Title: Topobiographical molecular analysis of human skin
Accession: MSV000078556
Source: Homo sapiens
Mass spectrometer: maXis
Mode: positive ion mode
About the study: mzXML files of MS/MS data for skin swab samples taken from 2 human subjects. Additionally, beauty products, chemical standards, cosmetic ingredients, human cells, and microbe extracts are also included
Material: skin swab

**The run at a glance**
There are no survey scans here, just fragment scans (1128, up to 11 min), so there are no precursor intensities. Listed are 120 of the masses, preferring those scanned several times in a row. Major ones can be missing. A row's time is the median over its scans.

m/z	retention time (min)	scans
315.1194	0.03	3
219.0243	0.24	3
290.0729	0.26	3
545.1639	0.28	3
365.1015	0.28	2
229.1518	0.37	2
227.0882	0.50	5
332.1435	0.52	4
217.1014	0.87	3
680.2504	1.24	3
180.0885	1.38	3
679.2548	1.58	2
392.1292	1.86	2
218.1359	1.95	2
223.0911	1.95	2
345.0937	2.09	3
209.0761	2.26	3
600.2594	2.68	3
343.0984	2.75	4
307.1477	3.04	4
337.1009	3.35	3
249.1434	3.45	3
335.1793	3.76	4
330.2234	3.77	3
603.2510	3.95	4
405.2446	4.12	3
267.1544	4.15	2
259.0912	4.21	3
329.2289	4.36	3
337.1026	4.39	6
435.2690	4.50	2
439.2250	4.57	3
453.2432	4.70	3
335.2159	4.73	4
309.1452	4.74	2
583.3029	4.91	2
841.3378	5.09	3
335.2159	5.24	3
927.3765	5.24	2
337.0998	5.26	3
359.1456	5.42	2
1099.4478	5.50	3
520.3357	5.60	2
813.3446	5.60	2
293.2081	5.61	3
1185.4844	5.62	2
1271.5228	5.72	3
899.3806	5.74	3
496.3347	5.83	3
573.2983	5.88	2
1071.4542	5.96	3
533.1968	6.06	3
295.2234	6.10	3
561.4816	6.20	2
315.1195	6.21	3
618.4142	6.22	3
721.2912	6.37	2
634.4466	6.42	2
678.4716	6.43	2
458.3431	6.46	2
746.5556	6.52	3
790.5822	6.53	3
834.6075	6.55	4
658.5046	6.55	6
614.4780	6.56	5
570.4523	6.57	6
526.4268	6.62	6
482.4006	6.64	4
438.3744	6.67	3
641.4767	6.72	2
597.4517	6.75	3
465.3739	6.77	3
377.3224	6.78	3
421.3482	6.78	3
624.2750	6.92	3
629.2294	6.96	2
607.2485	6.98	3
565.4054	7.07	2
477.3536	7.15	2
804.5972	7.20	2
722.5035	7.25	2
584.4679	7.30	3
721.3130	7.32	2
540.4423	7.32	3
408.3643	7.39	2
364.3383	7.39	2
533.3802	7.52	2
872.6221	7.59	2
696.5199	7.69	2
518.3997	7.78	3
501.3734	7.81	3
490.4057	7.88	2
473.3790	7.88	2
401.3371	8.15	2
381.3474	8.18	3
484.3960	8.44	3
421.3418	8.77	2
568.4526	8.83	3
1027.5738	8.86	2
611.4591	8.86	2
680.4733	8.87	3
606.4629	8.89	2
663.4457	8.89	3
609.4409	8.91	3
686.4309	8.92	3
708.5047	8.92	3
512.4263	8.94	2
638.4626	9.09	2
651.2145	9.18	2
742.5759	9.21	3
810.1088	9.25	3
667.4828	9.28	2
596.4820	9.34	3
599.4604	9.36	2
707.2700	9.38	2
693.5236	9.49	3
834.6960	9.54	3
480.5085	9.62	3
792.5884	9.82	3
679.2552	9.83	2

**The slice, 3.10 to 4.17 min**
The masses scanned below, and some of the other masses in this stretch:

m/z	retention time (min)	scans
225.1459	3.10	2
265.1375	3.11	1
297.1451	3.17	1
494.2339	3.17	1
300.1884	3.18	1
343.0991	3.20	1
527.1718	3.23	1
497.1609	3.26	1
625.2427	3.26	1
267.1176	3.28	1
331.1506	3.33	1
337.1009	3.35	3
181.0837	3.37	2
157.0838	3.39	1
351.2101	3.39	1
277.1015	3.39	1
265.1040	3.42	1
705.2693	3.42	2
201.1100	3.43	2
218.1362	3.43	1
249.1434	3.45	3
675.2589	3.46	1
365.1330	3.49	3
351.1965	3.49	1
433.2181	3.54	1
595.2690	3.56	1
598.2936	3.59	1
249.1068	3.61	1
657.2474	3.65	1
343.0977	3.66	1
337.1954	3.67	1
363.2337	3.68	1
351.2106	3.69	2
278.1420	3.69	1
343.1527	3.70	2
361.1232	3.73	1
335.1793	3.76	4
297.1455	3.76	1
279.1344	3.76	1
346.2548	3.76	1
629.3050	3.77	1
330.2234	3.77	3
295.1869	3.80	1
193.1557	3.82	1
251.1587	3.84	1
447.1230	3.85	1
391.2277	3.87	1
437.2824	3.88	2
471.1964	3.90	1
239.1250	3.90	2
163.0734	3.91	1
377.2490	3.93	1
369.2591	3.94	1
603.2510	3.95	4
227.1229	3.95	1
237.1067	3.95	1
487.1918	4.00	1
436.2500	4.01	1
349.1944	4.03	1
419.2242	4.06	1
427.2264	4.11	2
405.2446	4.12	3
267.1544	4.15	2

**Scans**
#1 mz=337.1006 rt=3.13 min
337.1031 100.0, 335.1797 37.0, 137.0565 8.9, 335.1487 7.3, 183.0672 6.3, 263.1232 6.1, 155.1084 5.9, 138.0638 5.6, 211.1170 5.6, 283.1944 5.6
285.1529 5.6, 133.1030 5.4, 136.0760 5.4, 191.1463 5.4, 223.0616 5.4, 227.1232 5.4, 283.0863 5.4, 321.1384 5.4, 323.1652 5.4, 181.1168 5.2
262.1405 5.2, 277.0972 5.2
Tentative composition C18H18NaO5+. This ion alone may not settle the call.

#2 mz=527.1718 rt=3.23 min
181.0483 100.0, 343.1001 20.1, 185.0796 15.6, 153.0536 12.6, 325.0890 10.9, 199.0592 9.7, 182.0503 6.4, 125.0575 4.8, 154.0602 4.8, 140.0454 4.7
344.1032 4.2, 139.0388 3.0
[M+H]+ of C24H30O13; a weak lead is COc1cc(C(=O)OCC2OC(Oc3cc(OC)c(OC)c(OC)c3)C(O)C(O)C2O)cc(OC)c1O or something close to it. Class: Tannins.
Peaks: 125.0575 C7H9O2+; 153.0536 C8H9O3+; 181.0483 C9H9O4+; 185.0796 C9H13O4+; 199.0592 C9H11O5+; 325.0890 C15H17O8+; 343.1001 C15H19O9+
Possible structures for C24H30O13 [M+H]+ (probability): 0.12 COc1cc(C(=O)OCC2OC(Oc3cc(OC)c(OC)c(OC)c3)C(O)C(O)C2O)cc(OC)c1O; 0.04 COc1cc(OC)c(OC2OC(COC(=O)c3cc(OC)c(O)c(OC)c3)C(O)C(O)C2O)c(OC)c1 (in silico); 0.84 something else

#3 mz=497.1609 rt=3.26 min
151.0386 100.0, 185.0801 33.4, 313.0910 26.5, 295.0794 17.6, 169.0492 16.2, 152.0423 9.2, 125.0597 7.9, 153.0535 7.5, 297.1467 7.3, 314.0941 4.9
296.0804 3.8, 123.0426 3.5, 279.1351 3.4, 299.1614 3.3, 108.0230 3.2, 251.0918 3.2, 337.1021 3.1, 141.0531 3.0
[M+H]+ of C23H28O12; a weak lead is COc1cc(C(=O)OCC2OC(Oc3cc(OC)c(OC)c(OC)c3)C(O)C(O)C2O)ccc1O or something close to it.
Peaks: 125.0597 C7H9O2+; 151.0386 C8H7O3+; 153.0535 C8H9O3+; 169.0492 C8H9O4+; 185.0801 C9H13O4+; 295.0794 C14H15O7+; 297.1467 C19H21O3+; 313.0910 C14H17O8+
Possible structures for C23H28O12 [M+H]+ (probability): 0.35 COc1cc(C(=O)OCC2OC(Oc3cc(OC)c(OC)c(OC)c3)C(O)C(O)C2O)ccc1O; 0.65 something else

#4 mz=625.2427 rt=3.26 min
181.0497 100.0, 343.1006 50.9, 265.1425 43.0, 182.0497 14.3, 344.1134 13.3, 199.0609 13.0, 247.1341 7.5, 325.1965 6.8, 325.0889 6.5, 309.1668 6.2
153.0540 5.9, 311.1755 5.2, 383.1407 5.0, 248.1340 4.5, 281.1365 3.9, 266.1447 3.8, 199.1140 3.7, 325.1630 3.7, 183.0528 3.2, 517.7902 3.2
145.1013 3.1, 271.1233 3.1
Tentative composition C30H41O14+. A better scan would help confirm this.
Peaks: 153.0540 C8H9O3+; 181.0497 C9H9O4+; 199.0609 C9H11O5+; 247.1341 C15H19O3+; 265.1425 C15H21O4+; 309.1668 C17H25O5+; 311.1755 C24H23+; 325.0889 C15H17O8+; 343.1006 C15H19O9+
Possible structures for C30H40O14 [M+H]+ (probability): 0.19 COc1cc(C(=O)OCC2OC(OC3CC4(C)COC(C)(C3)C4(O)C=CC(C)=CC(=O)O)C(O)C(O)C2O)cc(OC)c1O; 0.81 something else

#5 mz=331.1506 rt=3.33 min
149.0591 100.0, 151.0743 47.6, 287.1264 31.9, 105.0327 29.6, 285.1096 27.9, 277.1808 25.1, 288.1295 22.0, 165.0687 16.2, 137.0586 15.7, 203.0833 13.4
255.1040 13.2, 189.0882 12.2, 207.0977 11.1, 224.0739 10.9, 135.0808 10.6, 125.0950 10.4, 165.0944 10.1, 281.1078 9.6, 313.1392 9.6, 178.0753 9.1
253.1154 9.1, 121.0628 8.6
Tentative composition C19H23O5+. A better scan would help confirm this.
Peaks: 105.0327 C7H5O+; 121.0628 C8H9O+; 125.0950 C8H13O+; 135.0808 C9H11O+; 137.0586 C8H9O2+; 149.0591 C9H9O2+; 151.0743 C9H11O2+; 165.0687 C13H9+; 189.0882 C12H13O2+; 203.0833 C16H11+; 285.1096 C17H17O4+ loss of C2H6O; 287.1264 C17H19O4+ loss of C2H4O; 313.1392 C19H21O4+ loss of H2O

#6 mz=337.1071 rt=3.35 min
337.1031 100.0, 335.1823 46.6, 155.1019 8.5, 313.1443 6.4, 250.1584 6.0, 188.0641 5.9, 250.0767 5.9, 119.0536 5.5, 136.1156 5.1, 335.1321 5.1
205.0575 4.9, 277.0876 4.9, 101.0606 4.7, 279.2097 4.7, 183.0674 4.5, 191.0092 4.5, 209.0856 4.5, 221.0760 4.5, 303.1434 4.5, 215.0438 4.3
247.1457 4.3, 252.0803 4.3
Tentative composition C18H18NaO5+. This ion alone may not settle the call.

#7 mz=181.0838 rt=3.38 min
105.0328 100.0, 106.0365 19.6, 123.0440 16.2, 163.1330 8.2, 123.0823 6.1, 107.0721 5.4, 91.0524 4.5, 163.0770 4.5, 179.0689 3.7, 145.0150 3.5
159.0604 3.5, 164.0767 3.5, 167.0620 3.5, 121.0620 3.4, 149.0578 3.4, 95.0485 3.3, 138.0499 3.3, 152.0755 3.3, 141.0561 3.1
Tentative composition C8H14NaO3+.

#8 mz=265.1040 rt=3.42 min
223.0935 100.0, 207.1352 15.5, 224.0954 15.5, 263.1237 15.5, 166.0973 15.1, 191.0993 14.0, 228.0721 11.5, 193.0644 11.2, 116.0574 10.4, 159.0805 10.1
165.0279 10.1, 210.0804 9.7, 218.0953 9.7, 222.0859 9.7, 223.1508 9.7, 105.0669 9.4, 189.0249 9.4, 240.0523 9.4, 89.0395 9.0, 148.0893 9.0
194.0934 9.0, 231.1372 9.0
Tentative composition C14H17O5+. A better scan would help confirm this.
Peaks: 89.0395 C7H5+; 159.0805 C11H11O+; 193.0644 C14H9O+; 223.0935 C12H15O4+ loss of C2H2O

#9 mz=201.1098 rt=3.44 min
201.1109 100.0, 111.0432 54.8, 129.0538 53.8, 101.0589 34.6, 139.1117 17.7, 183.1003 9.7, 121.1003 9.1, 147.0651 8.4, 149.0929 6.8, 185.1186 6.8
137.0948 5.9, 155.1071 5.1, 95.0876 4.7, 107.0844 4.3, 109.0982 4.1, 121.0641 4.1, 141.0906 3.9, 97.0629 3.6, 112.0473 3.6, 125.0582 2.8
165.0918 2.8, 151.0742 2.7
Tentative composition C10H17O4+. A better scan would help confirm this.
Peaks: 97.0629 C6H9O+; 101.0589 C5H9O2+; 107.0844 C8H11+ loss of C2H6O4; 111.0432 C6H7O2+ loss of C4H10O2; 121.0641 C8H9O+; 121.1003 C9H13+ loss of CH4O4; 125.0582 C7H9O2+ loss of C3H8O2; 129.0538 C6H9O3+ loss of C4H8O; 137.0948 C9H13O+ loss of CH2O2 + H2O; 139.1117 C9H15O+ loss of CH2O3; 141.0906 C8H13O2+ loss of C2H4O2; 147.0651 C6H11O4+ loss of C4H6; 151.0742 C9H11O2+; 155.1071 C9H15O2+ loss of CH2O2; 165.0918 C10H13O2+ loss of 2 H2O; 183.1003 C10H15O3+ loss of H2O; 201.1109 C10H17O4+ (precursor)

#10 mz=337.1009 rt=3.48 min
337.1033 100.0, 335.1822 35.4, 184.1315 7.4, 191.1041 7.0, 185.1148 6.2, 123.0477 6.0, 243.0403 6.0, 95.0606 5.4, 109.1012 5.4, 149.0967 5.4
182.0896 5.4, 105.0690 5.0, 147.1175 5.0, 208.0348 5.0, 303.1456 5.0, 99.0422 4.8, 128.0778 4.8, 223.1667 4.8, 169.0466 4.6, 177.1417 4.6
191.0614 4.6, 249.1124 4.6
Tentative composition C27H13+. Possibly formed in the source.

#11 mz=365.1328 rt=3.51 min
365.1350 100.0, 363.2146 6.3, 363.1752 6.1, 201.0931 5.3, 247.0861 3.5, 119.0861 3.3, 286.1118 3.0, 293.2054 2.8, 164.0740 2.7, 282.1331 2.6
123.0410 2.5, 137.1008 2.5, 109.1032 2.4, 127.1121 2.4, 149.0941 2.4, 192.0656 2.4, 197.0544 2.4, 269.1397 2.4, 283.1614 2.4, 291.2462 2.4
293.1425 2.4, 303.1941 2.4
Tentative composition C20H22NaO5+. This ion alone may not settle the call.

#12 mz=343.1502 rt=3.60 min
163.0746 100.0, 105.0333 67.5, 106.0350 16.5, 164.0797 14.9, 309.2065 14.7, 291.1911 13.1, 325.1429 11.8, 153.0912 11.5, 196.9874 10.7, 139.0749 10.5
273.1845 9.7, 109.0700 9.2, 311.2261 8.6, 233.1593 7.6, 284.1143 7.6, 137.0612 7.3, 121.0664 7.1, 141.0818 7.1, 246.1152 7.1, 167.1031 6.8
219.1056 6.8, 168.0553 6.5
[M+H]+ of C20H22O5; a weak lead is Di(propylene glycol) dibenzoate, CC(COCC(C)OC(=O)c1ccccc1)OC(=O)c1ccccc1 or something close to it. A better scan would help confirm this.
Peaks: 105.0333 C7H5O+; 139.0749 C8H11O2+; 153.0912 C9H13O2+; 163.0746 C10H11O2+; 325.1429 C20H21O4+ loss of H2O
Possible structures for C20H22O5 [M+H]+ (probability): 0.35 Di(propylene glycol) dibenzoate, CC(COCC(C)OC(=O)c1ccccc1)OC(=O)c1ccccc1; 0.07 2-(2-benzoyloxypropoxy)propyl benzoate, CC(COC(=O)c1ccccc1)OCC(C)OC(=O)c1ccccc1; 0.05 3-(3-benzoyloxypropoxy)propyl benzoate, O=C(OCCCOCCCOC(=O)c1ccccc1)c1ccccc1; 0.53 something else

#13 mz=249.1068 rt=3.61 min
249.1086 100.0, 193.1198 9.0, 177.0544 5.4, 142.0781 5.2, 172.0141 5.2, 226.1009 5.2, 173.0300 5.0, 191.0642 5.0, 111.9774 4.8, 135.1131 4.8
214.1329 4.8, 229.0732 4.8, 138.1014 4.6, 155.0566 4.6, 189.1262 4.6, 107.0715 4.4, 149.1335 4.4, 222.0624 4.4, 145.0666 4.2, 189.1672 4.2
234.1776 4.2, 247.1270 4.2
Tentative composition C12H18NaO4+. This ion alone may not settle the call.

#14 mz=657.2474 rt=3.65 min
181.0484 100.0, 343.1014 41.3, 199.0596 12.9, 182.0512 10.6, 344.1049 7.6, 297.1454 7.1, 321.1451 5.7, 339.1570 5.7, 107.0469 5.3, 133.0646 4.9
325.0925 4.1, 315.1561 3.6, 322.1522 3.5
Tentative composition C34H41O13+.
Peaks: 107.0469 C7H7O+; 133.0646 C9H9O+; 181.0484 C9H9O4+; 199.0596 C9H11O5+; 297.1454 C19H21O3+; 321.1451 C21H21O3+; 325.0925 C15H17O8+; 339.1570 C21H23O4+; 343.1014 C15H19O9+

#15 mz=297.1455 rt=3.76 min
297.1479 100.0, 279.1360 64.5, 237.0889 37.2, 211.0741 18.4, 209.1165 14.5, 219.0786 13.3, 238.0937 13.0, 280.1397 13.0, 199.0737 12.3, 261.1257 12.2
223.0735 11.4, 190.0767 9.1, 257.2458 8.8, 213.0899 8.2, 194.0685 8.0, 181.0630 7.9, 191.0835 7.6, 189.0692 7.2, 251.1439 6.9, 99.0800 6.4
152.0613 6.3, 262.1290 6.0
Tentative composition C19H21O3+.
Peaks: 99.0800 C6H11O+; 181.0630 C13H9O+; 191.0835 C15H11+; 199.0737 C13H11O2+ loss of C6H10O; 209.1165 C12H17O3+ loss of C7H4; 211.0741 C14H11O2+ loss of C5H10O; 213.0899 C14H13O2+ loss of C5H8O; 219.0786 C16H11O+; 223.0735 C15H11O2+ loss of C4H10O; 237.0889 C16H13O2+ loss of C3H8O; 251.1439 C18H19O+ loss of CH2O2; 261.1257 C19H17O+ loss of 2 H2O; 279.1360 C19H19O2+ loss of H2O; 297.1479 C19H21O3+ (precursor)

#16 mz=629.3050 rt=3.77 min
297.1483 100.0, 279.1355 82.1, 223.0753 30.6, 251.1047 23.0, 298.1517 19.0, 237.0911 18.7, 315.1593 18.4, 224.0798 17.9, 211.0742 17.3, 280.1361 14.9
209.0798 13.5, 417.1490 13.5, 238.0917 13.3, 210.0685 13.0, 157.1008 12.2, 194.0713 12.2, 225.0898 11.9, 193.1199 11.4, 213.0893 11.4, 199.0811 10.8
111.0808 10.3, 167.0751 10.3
Tentative composition C38H45O8+. A better scan would help confirm this.
Peaks: 111.0808 C7H11O+; 157.1008 C12H13+; 193.1199 C12H17O2+; 199.0811 C6H15O7+; 209.0798 C11H13O4+; 211.0742 C14H11O2+; 213.0893 C14H13O2+; 223.0753 C15H11O2+; 225.0898 C15H13O2+; 237.0911 C16H13O2+; 251.1047 C17H15O2+; 279.1355 C19H19O2+; 297.1483 C19H21O3+; 315.1593 C19H23O4+; 417.1490 C22H25O8+

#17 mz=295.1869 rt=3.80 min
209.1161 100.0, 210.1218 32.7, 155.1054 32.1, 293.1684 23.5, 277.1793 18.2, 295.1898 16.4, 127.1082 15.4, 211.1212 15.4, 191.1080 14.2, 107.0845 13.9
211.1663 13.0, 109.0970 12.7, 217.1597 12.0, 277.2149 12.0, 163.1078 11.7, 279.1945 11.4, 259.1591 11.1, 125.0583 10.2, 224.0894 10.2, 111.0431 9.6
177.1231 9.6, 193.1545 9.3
Tentative composition C17H27O4+. A better scan would help confirm this.
Peaks: 107.0845 C8H11+; 111.0431 C6H7O2+; 125.0583 C7H9O2+; 155.1054 C9H15O2+; 209.1161 C12H17O3+ loss of C5H10O; 211.1663 C13H23O2+ loss of C4H4O2; 217.1597 C15H21O+ loss of C2H6O3; 277.1793 C17H25O3+ loss of H2O; 295.1898 C17H27O4+ (precursor)

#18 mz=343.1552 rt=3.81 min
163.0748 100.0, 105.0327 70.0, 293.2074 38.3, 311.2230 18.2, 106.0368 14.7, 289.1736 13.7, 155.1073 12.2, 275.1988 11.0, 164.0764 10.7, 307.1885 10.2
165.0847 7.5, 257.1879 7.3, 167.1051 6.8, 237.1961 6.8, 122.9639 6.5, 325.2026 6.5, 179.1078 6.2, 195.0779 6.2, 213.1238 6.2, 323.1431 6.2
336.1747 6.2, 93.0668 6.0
[M+H]+ of C20H22O5; probably Di(propylene glycol) dibenzoate, CC(COCC(C)OC(=O)c1ccccc1)OC(=O)c1ccccc1 or a near isomer.
Peaks: 105.0327 C7H5O+; 155.1073 C9H15O2+; 163.0748 C10H11O2+; 167.1051 C10H15O2+; 179.1078 C11H15O2+; 195.0779 C14H11O+; 213.1238 C15H17O+
Possible structures for C20H22O5 [M+H]+ (probability): 0.35 Di(propylene glycol) dibenzoate, CC(COCC(C)OC(=O)c1ccccc1)OC(=O)c1ccccc1; 0.20 2-(2-benzoyloxypropoxy)propyl benzoate, CC(COC(=O)c1ccccc1)OCC(C)OC(=O)c1ccccc1; 0.12 3-(3-benzoyloxypropoxy)propyl benzoate, O=C(OCCCOCCCOC(=O)c1ccccc1)c1ccccc1; 0.04 3-(2-benzoyloxypropoxy)propyl benzoate, CC(COCCCOC(=O)c1ccccc1)OC(=O)c1ccccc1; 0.29 something else

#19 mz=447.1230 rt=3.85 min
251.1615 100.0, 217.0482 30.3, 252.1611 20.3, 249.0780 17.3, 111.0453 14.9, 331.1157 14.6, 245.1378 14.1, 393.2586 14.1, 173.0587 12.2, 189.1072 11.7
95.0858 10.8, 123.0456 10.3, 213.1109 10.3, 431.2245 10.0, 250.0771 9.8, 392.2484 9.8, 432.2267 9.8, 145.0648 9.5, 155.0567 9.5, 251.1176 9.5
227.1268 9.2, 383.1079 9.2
Tentative composition C22H23O10+. A better scan would help confirm this. Much of the strong signal is not assigned to this ion.

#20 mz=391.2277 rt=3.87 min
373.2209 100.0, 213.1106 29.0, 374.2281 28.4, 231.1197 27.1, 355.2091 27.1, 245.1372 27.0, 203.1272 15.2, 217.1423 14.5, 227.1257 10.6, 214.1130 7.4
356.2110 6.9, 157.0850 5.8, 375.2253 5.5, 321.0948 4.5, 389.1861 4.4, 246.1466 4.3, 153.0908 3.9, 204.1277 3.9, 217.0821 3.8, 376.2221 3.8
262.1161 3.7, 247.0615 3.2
Tentative composition C19H35O8+.
Peaks: 157.0850 C8H13O3+; 203.1272 C10H19O4+; 213.1106 C11H17O4+; 217.1423 C11H21O4+; 227.1257 C12H19O4+; 231.1197 C11H19O5+; 245.1372 C12H21O5+; 355.2091 C19H31O6+ loss of 2 H2O; 373.2209 C19H33O7+ loss of H2O

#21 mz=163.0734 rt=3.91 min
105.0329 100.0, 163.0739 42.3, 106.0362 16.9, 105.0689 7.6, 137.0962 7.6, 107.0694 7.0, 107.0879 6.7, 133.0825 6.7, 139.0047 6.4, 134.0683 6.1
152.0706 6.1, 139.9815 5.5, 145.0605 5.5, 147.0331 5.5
Tentative composition C10H11O2+. A better scan would help confirm this.
Peaks: 105.0329 C7H5O+ loss of C3H6O; 105.0689 C8H9+ loss of C2H2O2; 163.0739 C10H11O2+ (precursor)
Possible structures for C10H10O2 [M+H]+ (probability): 0.35 Allyl benzoate, C=CCOC(=O)c1ccccc1; 0.12 Benzoylacetone, CC(=O)CC(=O)c1ccccc1; 0.53 something else

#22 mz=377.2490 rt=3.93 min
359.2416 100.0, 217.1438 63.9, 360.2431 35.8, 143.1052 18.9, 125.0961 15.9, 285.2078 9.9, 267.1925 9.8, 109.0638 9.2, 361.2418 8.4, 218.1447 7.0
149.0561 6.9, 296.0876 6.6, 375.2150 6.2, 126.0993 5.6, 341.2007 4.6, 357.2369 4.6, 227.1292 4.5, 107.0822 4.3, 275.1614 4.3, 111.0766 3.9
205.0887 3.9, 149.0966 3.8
Tentative composition C19H37O7+.
Peaks: 109.0638 C7H9O+; 125.0961 C8H13O+; 143.1052 C8H15O2+; 217.1438 C11H21O4+; 267.1925 C16H27O3+; 275.1614 C17H23O3+; 285.2078 C16H29O4+ loss of C3H8O3; 359.2416 C19H35O6+ loss of H2O

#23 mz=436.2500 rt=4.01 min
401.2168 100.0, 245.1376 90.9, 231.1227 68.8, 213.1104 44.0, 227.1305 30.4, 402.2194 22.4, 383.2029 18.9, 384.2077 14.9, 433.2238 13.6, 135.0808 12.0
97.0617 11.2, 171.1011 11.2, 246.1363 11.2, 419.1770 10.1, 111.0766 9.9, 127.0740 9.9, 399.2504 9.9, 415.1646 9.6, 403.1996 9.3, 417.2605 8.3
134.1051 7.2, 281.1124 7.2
Tentative composition C20H38NO9+. A better scan would help confirm this.
Peaks: 127.0740 C7H11O2+; 135.0808 C9H11O+; 171.1011 C9H15O3+; 213.1104 C11H17O4+; 231.1227 C11H19O5+; 245.1376 C12H21O5+; 383.2029 C20H31O7+ loss of 2 H2O + NH3; 401.2168 C20H33O8+ loss of H2O + NH3

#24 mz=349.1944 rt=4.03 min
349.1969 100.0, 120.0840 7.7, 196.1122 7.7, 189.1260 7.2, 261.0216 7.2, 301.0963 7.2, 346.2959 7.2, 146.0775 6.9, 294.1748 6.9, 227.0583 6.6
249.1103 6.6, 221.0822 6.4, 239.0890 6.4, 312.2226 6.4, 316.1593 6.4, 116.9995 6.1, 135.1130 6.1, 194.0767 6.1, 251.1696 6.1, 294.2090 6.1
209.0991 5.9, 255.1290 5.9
Tentative composition C18H30NaO5+. This ion alone may not settle the call.

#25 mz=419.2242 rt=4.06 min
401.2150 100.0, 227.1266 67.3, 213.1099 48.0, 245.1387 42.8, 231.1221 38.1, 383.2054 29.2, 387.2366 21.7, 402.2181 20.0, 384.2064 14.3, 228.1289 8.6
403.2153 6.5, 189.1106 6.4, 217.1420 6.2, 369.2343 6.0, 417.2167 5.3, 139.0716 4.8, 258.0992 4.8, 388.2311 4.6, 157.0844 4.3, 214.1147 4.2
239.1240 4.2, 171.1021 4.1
Tentative composition C20H35O9+.
Peaks: 157.0844 C8H13O3+; 171.1021 C9H15O3+; 189.1106 C9H17O4+; 213.1099 C11H17O4+; 217.1420 C11H21O4+; 227.1266 C12H19O4+; 231.1221 C11H19O5+; 239.1240 C13H19O4+; 245.1387 C12H21O5+; 383.2054 C20H31O7+ loss of 2 H2O; 401.2150 C20H33O8+ loss of H2O

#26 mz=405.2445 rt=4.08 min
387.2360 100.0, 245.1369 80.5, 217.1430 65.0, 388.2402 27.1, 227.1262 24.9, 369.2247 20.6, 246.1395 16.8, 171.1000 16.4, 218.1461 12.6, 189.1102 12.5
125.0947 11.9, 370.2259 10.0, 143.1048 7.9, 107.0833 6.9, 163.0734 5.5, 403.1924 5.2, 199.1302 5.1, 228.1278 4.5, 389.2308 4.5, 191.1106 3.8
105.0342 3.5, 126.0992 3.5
Tentative composition C20H37O8+.
Peaks: 107.0833 C8H11+; 125.0947 C8H13O+; 143.1048 C8H15O2+; 163.0734 C10H11O2+; 171.1000 C9H15O3+; 189.1102 C9H17O4+; 199.1302 C11H19O3+; 217.1430 C11H21O4+; 227.1262 C12H19O4+; 245.1369 C12H21O5+; 369.2247 C20H33O6+ loss of 2 H2O; 387.2360 C20H35O7+ loss of H2O

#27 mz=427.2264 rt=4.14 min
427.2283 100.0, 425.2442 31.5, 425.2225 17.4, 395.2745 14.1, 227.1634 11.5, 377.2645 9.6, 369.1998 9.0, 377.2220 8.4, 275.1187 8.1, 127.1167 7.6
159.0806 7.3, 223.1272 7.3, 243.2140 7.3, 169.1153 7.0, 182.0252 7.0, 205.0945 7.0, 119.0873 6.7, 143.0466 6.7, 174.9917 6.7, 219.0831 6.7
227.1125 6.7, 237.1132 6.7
Ion formula C20H36NaO8+; adduct and structure open. This ion alone may not settle the call.

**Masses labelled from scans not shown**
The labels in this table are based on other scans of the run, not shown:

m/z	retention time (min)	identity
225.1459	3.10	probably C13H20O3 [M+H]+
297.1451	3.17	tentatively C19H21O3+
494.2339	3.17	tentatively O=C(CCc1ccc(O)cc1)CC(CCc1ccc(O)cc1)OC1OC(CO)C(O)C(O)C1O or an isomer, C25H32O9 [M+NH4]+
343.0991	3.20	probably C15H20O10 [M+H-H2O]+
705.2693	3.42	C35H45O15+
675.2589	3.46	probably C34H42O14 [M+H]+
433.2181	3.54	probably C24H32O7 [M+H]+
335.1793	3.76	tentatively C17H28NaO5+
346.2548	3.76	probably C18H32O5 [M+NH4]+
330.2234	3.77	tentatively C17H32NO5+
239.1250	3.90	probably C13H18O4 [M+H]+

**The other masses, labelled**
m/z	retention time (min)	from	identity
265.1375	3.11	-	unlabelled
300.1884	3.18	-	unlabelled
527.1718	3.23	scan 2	tentatively COc1cc(C(=O)OCC2OC(Oc3cc(OC)c(OC)c(OC)c3)C(O)C(O)C2O)cc(OC)c1O or an isomer, C24H30O13 [M+H]+
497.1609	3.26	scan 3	tentatively COc1cc(C(=O)OCC2OC(Oc3cc(OC)c(OC)c(OC)c3)C(O)C(O)C2O)ccc1O or an isomer, C23H28O12 [M+H]+
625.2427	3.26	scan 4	tentatively C30H41O14+
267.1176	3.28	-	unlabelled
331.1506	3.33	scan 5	tentatively C19H23O5+
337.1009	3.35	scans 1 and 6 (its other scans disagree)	tentatively C18H18NaO5+
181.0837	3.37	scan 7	tentatively C8H14NaO3+
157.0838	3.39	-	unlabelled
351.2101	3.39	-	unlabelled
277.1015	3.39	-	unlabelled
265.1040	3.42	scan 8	tentatively C14H17O5+
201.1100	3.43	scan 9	tentatively C10H17O4+
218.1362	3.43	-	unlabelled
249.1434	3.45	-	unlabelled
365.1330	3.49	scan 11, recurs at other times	tentatively C20H22NaO5+ (perhaps background, or a peak's tail)
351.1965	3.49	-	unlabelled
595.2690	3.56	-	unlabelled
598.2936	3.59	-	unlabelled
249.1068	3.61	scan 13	tentatively C12H18NaO4+
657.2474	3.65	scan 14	tentatively C34H41O13+
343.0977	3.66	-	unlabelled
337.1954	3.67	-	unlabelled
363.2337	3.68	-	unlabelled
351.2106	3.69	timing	probably [M+Na]+ of the molecule that gives 346.2548 (C18H32O5)
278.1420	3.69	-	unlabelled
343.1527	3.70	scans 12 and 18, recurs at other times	likely Di(propylene glycol) dibenzoate or an isomer, C20H22O5 [M+H]+, usually a lab contaminant (perhaps background, or a peak's tail)
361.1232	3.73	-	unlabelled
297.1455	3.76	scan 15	tentatively C19H21O3+
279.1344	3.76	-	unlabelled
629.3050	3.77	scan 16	tentatively C38H45O8+
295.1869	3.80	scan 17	tentatively C17H27O4+
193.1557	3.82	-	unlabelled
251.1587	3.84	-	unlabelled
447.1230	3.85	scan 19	tentatively C22H23O10+ (the spectrum may be mixed)
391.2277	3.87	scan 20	tentatively C19H35O8+
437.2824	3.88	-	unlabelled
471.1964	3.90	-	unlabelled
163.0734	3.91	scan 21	tentatively C10H11O2+
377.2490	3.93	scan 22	tentatively C19H37O7+
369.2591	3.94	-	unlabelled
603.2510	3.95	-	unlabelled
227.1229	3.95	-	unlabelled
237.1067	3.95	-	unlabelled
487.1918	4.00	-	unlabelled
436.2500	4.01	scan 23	tentatively C20H38NO9+
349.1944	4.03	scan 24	tentatively C18H30NaO5+
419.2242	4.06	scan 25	tentatively C20H35O9+
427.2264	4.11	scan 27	probably C20H36NaO8+
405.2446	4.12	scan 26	tentatively C20H37O8+
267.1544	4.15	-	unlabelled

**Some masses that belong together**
- At 3.76 min, 2 masses probably come from one molecule, C18H32O5: 346.2548 [M+NH4]+ and 351.2106 [M+Na]+.